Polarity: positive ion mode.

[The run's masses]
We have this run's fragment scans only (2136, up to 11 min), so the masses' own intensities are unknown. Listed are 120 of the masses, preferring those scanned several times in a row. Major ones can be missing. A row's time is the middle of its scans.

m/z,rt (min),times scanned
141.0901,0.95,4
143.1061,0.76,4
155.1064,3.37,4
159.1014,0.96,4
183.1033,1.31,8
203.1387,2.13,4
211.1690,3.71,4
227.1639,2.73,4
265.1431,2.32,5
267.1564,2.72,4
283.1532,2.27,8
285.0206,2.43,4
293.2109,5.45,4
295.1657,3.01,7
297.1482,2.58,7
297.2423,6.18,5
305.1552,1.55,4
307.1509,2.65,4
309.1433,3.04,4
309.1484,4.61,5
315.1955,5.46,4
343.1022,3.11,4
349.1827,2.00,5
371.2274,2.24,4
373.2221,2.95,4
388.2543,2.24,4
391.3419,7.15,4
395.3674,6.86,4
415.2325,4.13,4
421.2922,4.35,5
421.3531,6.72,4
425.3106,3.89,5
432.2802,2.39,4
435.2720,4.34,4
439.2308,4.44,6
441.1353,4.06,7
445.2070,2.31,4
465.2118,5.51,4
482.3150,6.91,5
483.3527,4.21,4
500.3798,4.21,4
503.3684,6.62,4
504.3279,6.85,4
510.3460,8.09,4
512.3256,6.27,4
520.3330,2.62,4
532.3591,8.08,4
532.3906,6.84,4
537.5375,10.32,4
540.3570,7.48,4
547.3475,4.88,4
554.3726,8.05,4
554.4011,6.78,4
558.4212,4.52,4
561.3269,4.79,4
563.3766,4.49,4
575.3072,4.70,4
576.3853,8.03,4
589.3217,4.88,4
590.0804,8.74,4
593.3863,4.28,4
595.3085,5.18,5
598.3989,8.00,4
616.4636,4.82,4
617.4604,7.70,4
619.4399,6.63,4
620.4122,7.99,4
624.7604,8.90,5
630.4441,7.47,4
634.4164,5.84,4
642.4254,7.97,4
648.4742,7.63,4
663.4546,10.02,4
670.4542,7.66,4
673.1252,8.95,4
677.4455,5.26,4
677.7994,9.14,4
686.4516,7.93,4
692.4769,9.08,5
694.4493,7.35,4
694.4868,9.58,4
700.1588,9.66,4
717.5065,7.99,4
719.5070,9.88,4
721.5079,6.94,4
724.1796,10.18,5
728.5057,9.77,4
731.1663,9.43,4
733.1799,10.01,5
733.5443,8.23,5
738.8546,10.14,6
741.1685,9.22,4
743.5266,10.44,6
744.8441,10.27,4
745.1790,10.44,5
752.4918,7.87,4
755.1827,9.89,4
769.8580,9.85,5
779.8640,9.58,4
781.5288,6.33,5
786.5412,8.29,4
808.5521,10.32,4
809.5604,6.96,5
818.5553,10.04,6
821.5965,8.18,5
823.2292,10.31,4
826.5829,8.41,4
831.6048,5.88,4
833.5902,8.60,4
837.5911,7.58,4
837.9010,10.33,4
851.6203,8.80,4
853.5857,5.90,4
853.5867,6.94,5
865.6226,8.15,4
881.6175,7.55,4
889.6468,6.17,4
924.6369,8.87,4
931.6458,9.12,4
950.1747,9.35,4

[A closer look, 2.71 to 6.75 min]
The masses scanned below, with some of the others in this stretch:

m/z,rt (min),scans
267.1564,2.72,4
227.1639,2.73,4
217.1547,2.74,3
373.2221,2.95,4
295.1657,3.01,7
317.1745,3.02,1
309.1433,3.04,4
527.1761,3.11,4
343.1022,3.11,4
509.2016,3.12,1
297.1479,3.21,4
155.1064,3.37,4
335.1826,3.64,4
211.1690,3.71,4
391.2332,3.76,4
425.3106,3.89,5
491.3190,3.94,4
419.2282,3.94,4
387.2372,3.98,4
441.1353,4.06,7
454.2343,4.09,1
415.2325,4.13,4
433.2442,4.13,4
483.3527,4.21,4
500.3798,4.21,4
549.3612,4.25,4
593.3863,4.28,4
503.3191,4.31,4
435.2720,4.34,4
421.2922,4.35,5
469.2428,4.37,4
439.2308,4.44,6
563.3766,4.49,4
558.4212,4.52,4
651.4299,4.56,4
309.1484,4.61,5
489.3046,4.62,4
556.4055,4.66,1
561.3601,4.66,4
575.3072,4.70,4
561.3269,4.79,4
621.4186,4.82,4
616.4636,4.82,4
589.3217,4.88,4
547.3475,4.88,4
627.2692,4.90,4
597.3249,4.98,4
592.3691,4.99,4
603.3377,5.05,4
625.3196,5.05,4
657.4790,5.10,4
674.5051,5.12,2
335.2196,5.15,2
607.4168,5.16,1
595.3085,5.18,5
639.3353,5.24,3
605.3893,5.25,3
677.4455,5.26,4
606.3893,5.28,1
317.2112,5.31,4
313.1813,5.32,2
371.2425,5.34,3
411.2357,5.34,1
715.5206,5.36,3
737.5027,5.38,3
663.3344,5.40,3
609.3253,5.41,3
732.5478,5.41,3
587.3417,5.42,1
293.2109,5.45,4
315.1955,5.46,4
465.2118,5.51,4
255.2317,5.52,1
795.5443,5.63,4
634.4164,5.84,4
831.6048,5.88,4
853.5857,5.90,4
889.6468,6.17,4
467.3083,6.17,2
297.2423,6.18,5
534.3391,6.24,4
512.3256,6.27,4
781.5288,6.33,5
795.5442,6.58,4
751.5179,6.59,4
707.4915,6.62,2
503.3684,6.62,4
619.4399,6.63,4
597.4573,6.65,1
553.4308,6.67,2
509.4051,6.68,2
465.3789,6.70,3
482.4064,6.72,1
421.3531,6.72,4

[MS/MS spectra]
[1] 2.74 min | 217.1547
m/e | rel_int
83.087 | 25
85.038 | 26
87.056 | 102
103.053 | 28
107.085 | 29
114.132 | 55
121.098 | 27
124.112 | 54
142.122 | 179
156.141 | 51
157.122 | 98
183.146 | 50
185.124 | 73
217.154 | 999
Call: Composition C10H21N2O3+; not identified further. Confidence 0.92.
Peak formulas, by exact mass: m/z 217.154 C10H21N2O3+ precursor; m/z 157.122 C9H17O2+ (loss of CH4N2O); m/z 142.122 C8H16NO+ (loss of C2H5NO2); m/z 124.112 C8H14N+ (loss of C2H7NO3); m/z 121.098 C4H13N2O2+ (loss of C6H8O); m/z 107.085 C8H11+; m/z 87.056 C3H7N2O+

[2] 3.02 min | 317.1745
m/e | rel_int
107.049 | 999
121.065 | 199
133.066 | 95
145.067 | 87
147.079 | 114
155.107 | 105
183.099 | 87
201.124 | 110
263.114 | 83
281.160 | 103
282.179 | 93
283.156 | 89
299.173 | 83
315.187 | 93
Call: Composition C19H25O4+; not identified further. Confidence 0.96.
Peak formulas, by exact mass: m/z 155.107 C9H15O2+; m/z 121.065 C8H9O+; m/z 107.049 C7H7O+

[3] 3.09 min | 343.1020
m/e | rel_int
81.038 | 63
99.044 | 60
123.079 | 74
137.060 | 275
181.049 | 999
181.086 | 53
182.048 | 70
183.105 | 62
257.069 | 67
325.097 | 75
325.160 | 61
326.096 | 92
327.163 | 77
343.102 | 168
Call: Composition C15H19O9+; not identified further. Confidence 0.90.
Peak formulas, by exact mass: m/z 343.102 C15H19O9+ precursor; m/z 181.086 C10H13O3+; m/z 181.049 C9H9O4+; m/z 137.060 C8H9O2+; m/z 123.079 C8H11O+; m/z 99.044 C5H7O2+

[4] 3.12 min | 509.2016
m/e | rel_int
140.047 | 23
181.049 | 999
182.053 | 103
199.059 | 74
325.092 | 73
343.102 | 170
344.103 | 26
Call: Likely formula C25H32O11 ([M+H]+, ion C25H33O11+). Confidence 0.98. Class: Tannins.
Peak formulas, by exact mass: m/z 343.102 C15H19O9+; m/z 325.092 C15H17O8+; m/z 199.059 C9H11O5+; m/z 181.049 C9H9O4+

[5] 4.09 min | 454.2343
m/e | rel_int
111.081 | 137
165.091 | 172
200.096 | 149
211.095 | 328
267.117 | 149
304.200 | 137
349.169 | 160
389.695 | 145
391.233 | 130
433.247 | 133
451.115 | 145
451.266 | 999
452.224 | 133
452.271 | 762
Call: Fragments with one fitting formula: 111.081 C7H11O+.

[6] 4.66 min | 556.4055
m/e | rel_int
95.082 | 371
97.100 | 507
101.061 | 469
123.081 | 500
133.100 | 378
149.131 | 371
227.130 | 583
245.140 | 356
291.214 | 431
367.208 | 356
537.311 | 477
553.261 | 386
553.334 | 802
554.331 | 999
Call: Fragments with one fitting formula: 133.100 C10H13+, 97.100 C7H13+.

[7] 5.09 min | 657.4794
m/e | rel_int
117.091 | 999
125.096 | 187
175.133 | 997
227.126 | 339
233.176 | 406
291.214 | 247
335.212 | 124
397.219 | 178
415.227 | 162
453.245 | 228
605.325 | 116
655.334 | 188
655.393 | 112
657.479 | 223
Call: [M+H]+ of C33H68O12, probably PPG (11), CC(O)COC(C)COC(C)COC(C)COC(C)COC(C)COC(C)COC(C)COC(C)COC(C)COC(C)CO. Confidence 0.83. Class: Organooxygen compounds.
Possible structures for C33H68O12 [M+H]+ (probability): PPG (11), CC(O)COC(C)COC(C)COC(C)COC(C)COC(C)COC(C)COC(C)COC(C)COC(C)COC(C)CO (0.83); not listed (0.17)
Peak formulas, by exact mass: m/z 657.479 C33H69O12+ precursor; m/z 175.133 C9H19O3+; m/z 125.096 C8H13O+; m/z 117.091 C6H13O2+

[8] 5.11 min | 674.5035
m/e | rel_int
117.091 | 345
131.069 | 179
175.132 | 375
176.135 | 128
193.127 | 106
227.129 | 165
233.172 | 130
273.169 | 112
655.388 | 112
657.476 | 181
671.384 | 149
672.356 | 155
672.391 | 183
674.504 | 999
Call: Elutes with scan 7, and the two masses fit one molecule, C33H68O12, as [M+H]+ there and [M+NH4]+ here. That would make the ion C33H72NO12+.

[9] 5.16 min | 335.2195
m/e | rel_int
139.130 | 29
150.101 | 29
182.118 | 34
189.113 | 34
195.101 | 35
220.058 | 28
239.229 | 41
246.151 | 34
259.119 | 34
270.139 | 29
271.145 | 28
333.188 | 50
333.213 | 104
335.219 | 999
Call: Best ion formula, uncertain: C18H32NaO4+. A better scan would help confirm this.

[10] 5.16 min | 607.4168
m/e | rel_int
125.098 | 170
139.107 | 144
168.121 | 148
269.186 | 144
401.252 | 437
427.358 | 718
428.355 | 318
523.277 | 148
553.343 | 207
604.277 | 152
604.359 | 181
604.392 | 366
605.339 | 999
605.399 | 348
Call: Best ion formula, uncertain: C35H59O8+. A better scan would help confirm this. Some main peaks are unassigned, so the spectrum may be mixed.

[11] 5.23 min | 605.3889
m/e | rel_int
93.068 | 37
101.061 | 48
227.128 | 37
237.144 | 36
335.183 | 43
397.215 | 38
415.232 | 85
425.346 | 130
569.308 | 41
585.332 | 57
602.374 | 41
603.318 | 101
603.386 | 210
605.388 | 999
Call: Best ion formula, uncertain: C29H58NaO11+. Another ion of the same compound would help confirm this.

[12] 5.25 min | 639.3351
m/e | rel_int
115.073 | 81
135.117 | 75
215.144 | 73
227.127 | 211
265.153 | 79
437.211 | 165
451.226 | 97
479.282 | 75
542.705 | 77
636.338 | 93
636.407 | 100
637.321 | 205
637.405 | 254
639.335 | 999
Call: Best ion formula, uncertain: C31H52NaO12+. A better scan would help confirm this.

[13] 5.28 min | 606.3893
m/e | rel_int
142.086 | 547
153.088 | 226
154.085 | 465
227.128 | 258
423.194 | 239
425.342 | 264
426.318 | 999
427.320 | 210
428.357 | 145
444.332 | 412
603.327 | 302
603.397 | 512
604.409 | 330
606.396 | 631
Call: Fragments with one fitting formula: 142.086 C7H12NO2+.

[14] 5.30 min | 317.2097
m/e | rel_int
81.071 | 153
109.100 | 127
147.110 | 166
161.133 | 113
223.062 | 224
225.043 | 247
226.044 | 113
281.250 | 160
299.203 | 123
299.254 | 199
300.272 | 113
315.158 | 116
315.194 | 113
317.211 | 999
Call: Composition C20H29O3+; not identified further. A better scan would help confirm this.

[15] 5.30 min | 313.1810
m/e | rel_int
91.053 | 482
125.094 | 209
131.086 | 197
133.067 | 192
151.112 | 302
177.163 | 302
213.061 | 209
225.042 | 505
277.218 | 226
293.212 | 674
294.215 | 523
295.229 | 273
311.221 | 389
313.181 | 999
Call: Best ion formula, uncertain: C20H25O3+. A better scan would help confirm this. Some main peaks are unassigned, so the spectrum may be mixed.

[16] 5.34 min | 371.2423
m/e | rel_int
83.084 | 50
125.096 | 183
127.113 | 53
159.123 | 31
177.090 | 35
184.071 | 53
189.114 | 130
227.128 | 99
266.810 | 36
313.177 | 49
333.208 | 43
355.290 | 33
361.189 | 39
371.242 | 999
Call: Best ion formula, uncertain: C20H35O6+. A better scan would help confirm this.

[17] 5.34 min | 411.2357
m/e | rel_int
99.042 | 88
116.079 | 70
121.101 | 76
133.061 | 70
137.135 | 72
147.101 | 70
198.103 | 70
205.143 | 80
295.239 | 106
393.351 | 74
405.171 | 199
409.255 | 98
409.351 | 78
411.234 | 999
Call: Fragments with one fitting formula: 121.101 C9H13+.

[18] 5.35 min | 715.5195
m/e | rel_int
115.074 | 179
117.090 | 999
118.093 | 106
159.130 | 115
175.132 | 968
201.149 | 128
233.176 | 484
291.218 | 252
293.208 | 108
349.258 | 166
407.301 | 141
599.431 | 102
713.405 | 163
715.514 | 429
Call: [M+H]+ of C36H74O13, probably PPG (12), CC(O)COC(C)COC(C)COC(C)COC(C)COC(C)COC(C)COC(C)COC(C)COC(C)COC(C)COC(C)CO. A better scan would help confirm this. Confidence 0.79.
Possible structures for C36H74O13 [M+H]+ (probability): PPG (12), CC(O)COC(C)COC(C)COC(C)COC(C)COC(C)COC(C)COC(C)COC(C)COC(C)COC(C)COC(C)CO (0.79); not listed (0.21)
Peak formulas, by exact mass: m/z 715.514 C36H75O13+ precursor; m/z 407.301 C21H43O7+; m/z 349.258 C18H37O6+; m/z 201.149 C11H21O3+; m/z 175.132 C9H19O3+; m/z 117.090 C6H13O2+

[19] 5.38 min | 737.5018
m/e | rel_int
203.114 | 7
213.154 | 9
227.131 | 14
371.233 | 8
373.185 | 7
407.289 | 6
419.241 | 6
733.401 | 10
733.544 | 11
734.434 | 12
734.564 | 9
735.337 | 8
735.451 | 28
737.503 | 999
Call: Elutes with scan 18, and the two masses fit one molecule, C36H74O13, as [M+H]+ there and [M+Na]+ here. That would make the ion C36H74NaO13+.

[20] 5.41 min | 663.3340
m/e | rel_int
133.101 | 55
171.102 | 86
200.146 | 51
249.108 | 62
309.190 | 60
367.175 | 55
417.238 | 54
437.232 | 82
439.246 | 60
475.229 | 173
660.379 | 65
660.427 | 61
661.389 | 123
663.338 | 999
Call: Fragments with one fitting formula: 171.102 C9H15O3+, 133.101 C10H13+.

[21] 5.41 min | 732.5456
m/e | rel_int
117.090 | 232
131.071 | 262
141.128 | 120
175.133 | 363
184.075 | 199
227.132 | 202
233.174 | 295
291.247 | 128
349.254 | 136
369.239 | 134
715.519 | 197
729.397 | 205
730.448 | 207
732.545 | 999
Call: Appears at about the same time as scan 18, and the two masses fit one molecule, C36H74O13, as [M+H]+ there and [M+NH4]+ here. Without that clue: Neutral losses: NH3 to 715.519.

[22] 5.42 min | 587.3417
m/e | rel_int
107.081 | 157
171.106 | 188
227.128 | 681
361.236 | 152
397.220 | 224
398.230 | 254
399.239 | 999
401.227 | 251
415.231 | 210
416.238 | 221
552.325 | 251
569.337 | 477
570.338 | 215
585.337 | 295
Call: Best ion formula, uncertain: C30H51O11+.

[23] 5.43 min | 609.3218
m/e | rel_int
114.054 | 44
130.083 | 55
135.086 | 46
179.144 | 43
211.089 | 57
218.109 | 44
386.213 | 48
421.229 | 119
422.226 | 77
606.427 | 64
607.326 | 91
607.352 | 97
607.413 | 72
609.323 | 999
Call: Best ion formula, uncertain: C30H50NaO11+. Another ion of the same compound would help confirm this.

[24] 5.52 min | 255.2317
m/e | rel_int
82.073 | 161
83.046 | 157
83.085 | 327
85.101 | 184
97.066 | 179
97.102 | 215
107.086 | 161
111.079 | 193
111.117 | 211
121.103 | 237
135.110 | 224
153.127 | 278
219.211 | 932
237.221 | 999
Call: Composition C16H31O2+; not identified further. Confidence 1.00.
Peak formulas, by exact mass: m/z 237.221 C16H29O+ (loss of H2O); m/z 219.211 C16H27+ (loss of 2 H2O); m/z 153.127 C10H17O+; m/z 111.117 C8H15+; m/z 107.086 C8H11+; m/z 85.101 C6H13+; m/z 83.085 C6H11+

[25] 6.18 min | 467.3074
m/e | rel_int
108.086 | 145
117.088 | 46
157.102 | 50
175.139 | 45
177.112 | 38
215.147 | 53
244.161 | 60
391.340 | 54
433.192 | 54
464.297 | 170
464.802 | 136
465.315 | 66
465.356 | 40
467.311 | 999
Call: Fragments with one fitting formula: 157.102 C12H13+.

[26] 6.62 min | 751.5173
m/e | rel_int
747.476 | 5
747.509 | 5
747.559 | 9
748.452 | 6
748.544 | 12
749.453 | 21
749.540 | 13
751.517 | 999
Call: Best ion formula, uncertain: C37H76NaO13+. Another ion of the same compound would help confirm this.

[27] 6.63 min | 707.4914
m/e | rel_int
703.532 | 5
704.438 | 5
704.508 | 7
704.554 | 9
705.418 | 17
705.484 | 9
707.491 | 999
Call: Best ion formula, uncertain: C35H72NaO12+. Another ion of the same compound would help confirm this.

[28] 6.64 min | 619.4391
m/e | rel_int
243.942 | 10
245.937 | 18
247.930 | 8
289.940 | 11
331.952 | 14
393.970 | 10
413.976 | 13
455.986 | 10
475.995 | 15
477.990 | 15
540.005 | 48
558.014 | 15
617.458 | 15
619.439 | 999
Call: Composition C31H64NaO10+; not identified further. Another ion of the same compound would help confirm this.

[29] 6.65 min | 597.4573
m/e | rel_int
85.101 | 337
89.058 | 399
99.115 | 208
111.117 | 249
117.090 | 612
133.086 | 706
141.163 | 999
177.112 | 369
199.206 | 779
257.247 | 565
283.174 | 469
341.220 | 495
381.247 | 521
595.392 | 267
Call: [M+H]+ of C31H64O10; a weak lead is CCCCCCCCCCOCC(C)OCC(C)OCC(C)OCCOCCOCCOCCOCCOCCO or something close to it. Confidence 0.69. Class: Organooxygen compounds.
Peak formulas, by exact mass: m/z 381.247 C18H37O8+; m/z 283.174 C12H27O7+; m/z 257.247 C16H33O2+; m/z 199.206 C13H27O+; m/z 177.112 C8H17O4+; m/z 141.163 C10H21+; m/z 133.086 C6H13O3+; m/z 117.090 C6H13O2+; m/z 111.117 C8H15+; m/z 85.101 C6H13+

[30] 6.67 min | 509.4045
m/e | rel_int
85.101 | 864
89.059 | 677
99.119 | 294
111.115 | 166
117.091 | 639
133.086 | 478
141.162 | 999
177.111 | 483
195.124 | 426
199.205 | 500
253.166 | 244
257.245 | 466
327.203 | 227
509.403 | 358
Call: Best ion formula, uncertain: C27H57O8+. A better scan would help confirm this.

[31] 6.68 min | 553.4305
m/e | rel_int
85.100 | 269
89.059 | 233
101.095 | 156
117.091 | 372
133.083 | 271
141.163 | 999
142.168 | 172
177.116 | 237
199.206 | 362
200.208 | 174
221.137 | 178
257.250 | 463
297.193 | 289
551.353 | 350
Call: Best ion formula, uncertain: C29H61O9+. A better scan would help confirm this.

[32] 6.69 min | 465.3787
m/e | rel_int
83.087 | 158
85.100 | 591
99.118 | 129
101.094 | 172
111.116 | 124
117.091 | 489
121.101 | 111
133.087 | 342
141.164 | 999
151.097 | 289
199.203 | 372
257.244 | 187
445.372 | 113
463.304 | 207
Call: Likely formula C25H52O7 ([M+H]+, ion C25H53O7+). A better scan would help confirm this. Confidence 0.81.
Possible structures for C25H52O7 [M+H]+ (probability): CCCCCCCCCCCCCOCCOCCOCCOCCOCCOCCO (0.31); CCCCCCC(CCCCC)COCCOCCOCCOCCOCCOCCO (0.03); CCCCCCCC(CCCCC)OCCOCCOCCOCCOCCOCCO (0.03); not listed (0.63)
Peak formulas, by exact mass: m/z 151.097 C6H15O4+; m/z 141.164 C10H21+; m/z 121.101 C9H13+; m/z 117.091 C6H13O2+; m/z 111.116 C8H15+; m/z 85.100 C6H13+

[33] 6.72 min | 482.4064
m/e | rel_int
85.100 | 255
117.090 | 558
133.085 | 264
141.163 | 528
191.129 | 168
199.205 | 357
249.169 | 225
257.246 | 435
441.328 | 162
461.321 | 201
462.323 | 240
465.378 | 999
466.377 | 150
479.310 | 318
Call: Elutes with scan 32, and together they fit one molecule, C25H52O7, as [M+H]+ there and [M+NH4]+ here. The ion is then C25H56NO7+.

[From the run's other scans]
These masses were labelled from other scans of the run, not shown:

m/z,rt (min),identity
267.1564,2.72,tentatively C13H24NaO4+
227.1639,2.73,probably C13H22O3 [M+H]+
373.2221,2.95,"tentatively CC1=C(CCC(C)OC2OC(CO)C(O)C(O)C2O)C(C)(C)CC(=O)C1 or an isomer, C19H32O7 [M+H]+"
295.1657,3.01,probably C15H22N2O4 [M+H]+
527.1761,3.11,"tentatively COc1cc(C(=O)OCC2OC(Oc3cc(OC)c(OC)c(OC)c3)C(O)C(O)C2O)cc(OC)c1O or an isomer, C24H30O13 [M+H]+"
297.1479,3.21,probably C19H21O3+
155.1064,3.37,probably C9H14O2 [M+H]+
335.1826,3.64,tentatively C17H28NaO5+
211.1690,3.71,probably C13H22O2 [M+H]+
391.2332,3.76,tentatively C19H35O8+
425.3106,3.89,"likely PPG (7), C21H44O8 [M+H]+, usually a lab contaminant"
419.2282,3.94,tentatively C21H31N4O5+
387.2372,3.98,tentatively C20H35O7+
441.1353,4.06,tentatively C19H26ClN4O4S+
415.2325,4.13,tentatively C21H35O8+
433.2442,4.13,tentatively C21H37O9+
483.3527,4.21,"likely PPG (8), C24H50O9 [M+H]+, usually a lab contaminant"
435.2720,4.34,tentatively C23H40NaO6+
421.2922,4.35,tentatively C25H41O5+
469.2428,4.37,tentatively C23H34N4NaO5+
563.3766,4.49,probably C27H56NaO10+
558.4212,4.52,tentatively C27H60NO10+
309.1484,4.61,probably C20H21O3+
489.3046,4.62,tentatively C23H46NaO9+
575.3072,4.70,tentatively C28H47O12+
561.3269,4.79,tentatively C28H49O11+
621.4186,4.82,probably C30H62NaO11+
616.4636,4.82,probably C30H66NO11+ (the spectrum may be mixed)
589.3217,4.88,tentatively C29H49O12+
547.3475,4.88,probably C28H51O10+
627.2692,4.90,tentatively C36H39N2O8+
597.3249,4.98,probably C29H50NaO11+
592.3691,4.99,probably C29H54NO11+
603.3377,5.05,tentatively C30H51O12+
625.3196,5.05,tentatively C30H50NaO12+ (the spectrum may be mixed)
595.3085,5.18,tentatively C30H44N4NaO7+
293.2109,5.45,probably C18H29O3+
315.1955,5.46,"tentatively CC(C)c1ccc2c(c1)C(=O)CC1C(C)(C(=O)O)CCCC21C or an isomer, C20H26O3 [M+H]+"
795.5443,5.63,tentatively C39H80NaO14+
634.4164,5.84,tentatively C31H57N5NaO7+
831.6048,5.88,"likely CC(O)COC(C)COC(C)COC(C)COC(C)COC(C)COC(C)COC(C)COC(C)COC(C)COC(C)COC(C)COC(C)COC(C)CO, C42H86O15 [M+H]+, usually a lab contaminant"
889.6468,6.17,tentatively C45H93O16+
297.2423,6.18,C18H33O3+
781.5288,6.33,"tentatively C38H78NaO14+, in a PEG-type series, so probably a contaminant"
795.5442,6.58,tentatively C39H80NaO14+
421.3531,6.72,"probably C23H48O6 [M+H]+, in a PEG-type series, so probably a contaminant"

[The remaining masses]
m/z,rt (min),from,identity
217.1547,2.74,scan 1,C10H21N2O3+
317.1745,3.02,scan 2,C19H25O4+
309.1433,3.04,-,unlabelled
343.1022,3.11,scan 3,C15H19O9+
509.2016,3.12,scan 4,probably C25H32O11 [M+H]+
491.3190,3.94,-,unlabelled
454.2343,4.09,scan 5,unlabelled
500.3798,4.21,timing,"probably [M+NH4]+ of the molecule that gives 483.3527 (likely PPG (8)), usually a lab contaminant"
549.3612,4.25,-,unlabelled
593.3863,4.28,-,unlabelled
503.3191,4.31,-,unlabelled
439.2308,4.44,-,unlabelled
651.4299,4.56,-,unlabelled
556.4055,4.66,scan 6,unlabelled
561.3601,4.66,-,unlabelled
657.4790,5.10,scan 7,"likely PPG (11), C33H68O12 [M+H]+, usually a lab contaminant"
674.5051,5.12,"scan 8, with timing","probably [M+NH4]+ of the molecule that gives 657.4790 (likely PPG (11)), usually a lab contaminant"
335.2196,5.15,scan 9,tentatively C18H32NaO4+
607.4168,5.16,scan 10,tentatively C35H59O8+ (the spectrum may be mixed)
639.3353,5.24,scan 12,tentatively C31H52NaO12+
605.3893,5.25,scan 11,tentatively C29H58NaO11+
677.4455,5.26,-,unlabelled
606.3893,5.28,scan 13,unlabelled
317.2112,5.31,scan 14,probably C20H29O3+
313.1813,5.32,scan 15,tentatively C20H25O3+ (the spectrum may be mixed)
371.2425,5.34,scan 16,tentatively C20H35O6+
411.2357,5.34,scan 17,unlabelled
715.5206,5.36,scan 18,"likely PPG (12), C36H74O13 [M+H]+, usually a lab contaminant"
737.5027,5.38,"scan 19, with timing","probably [M+Na]+ of the molecule that gives 715.5206 (likely PPG (12)), usually a lab contaminant"
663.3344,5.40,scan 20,unlabelled
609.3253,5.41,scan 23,tentatively C30H50NaO11+
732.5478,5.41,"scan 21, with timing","probably [M+NH4]+ of the molecule that gives 715.5206 (likely PPG (12)), usually a lab contaminant"
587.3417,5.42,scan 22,tentatively C30H51O11+
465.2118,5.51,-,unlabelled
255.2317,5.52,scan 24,C16H31O2+
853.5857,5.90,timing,"probably [M+Na]+ of the molecule that gives 831.6048 (C42H86O15), usually a lab contaminant"
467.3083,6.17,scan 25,unlabelled
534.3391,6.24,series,"likely a PEG-type polymer or detergent, in a series 44.026 Da apart in neutral mass"
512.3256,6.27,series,"likely a PEG-type polymer or detergent, in a series 44.026 Da apart in neutral mass"
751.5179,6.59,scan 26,tentatively C37H76NaO13+
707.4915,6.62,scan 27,tentatively C35H72NaO12+
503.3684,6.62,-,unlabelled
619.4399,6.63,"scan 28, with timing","probably [M+Na]+ of the molecule that gives 597.4573 (C31H64O10), usually a lab contaminant"
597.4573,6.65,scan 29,"tentatively CCCCCCCCCCOCC(C)OCC(C)OCC(C)OCCOCCOCCOCCOCCOCCO or an isomer, C31H64O10 [M+H]+, usually a lab contaminant"
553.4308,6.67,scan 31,"tentatively C29H61O9+, in a PEG-type series, so probably a contaminant"
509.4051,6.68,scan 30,"tentatively C27H57O8+, in a PEG-type series, so probably a contaminant"
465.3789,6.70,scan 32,"probably C25H52O7 [M+H]+, in a PEG-type series, so probably a contaminant"
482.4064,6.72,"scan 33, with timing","probably [M+NH4]+ of the molecule that gives 465.3789 (C25H52O7), in a PEG-type series, so probably a contaminant"

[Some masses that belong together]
- At 4.21 min, 2 masses probably come from one molecule, likely PPG (8) (C24H50O9), usually a lab contaminant: 483.3527 [M+H]+ and 500.3798 [M+NH4]+.
- At 5.10 min, 2 masses probably come from one molecule, likely PPG (11) (C33H68O12), usually a lab contaminant: 657.4790 [M+H]+ and 674.5051 [M+NH4]+.
- At 5.36 min, 3 masses probably come from one molecule, likely PPG (12) (C36H74O13), usually a lab contaminant: 715.5206 [M+H]+, 737.5027 [M+Na]+ and 732.5478 [M+NH4]+.
- At 5.88 min, 2 masses probably come from one molecule, likely CC(O)COC(C)COC(C)COC(C)COC(C)COC(C)COC(C)COC(C)COC(C)COC(C)COC(C)COC(C)COC(C)COC(C)CO (C42H86O15), usually a lab contaminant: 831.6048 [M+H]+ and 853.5857 [M+Na]+.
- At 6.65 min, 2 masses probably come from one molecule, tentatively CCCCCCCCCCOCC(C)OCC(C)OCC(C)OCCOCCOCCOCCOCCOCCO or an isomer (C31H64O10), usually a lab contaminant: 597.4573 [M+H]+ and 619.4399 [M+Na]+.
- At 6.70 min, 2 masses probably come from one molecule, C25H52O7, in a PEG-type series, so probably a contaminant: 465.3789 [M+H]+ and 482.4064 [M+NH4]+.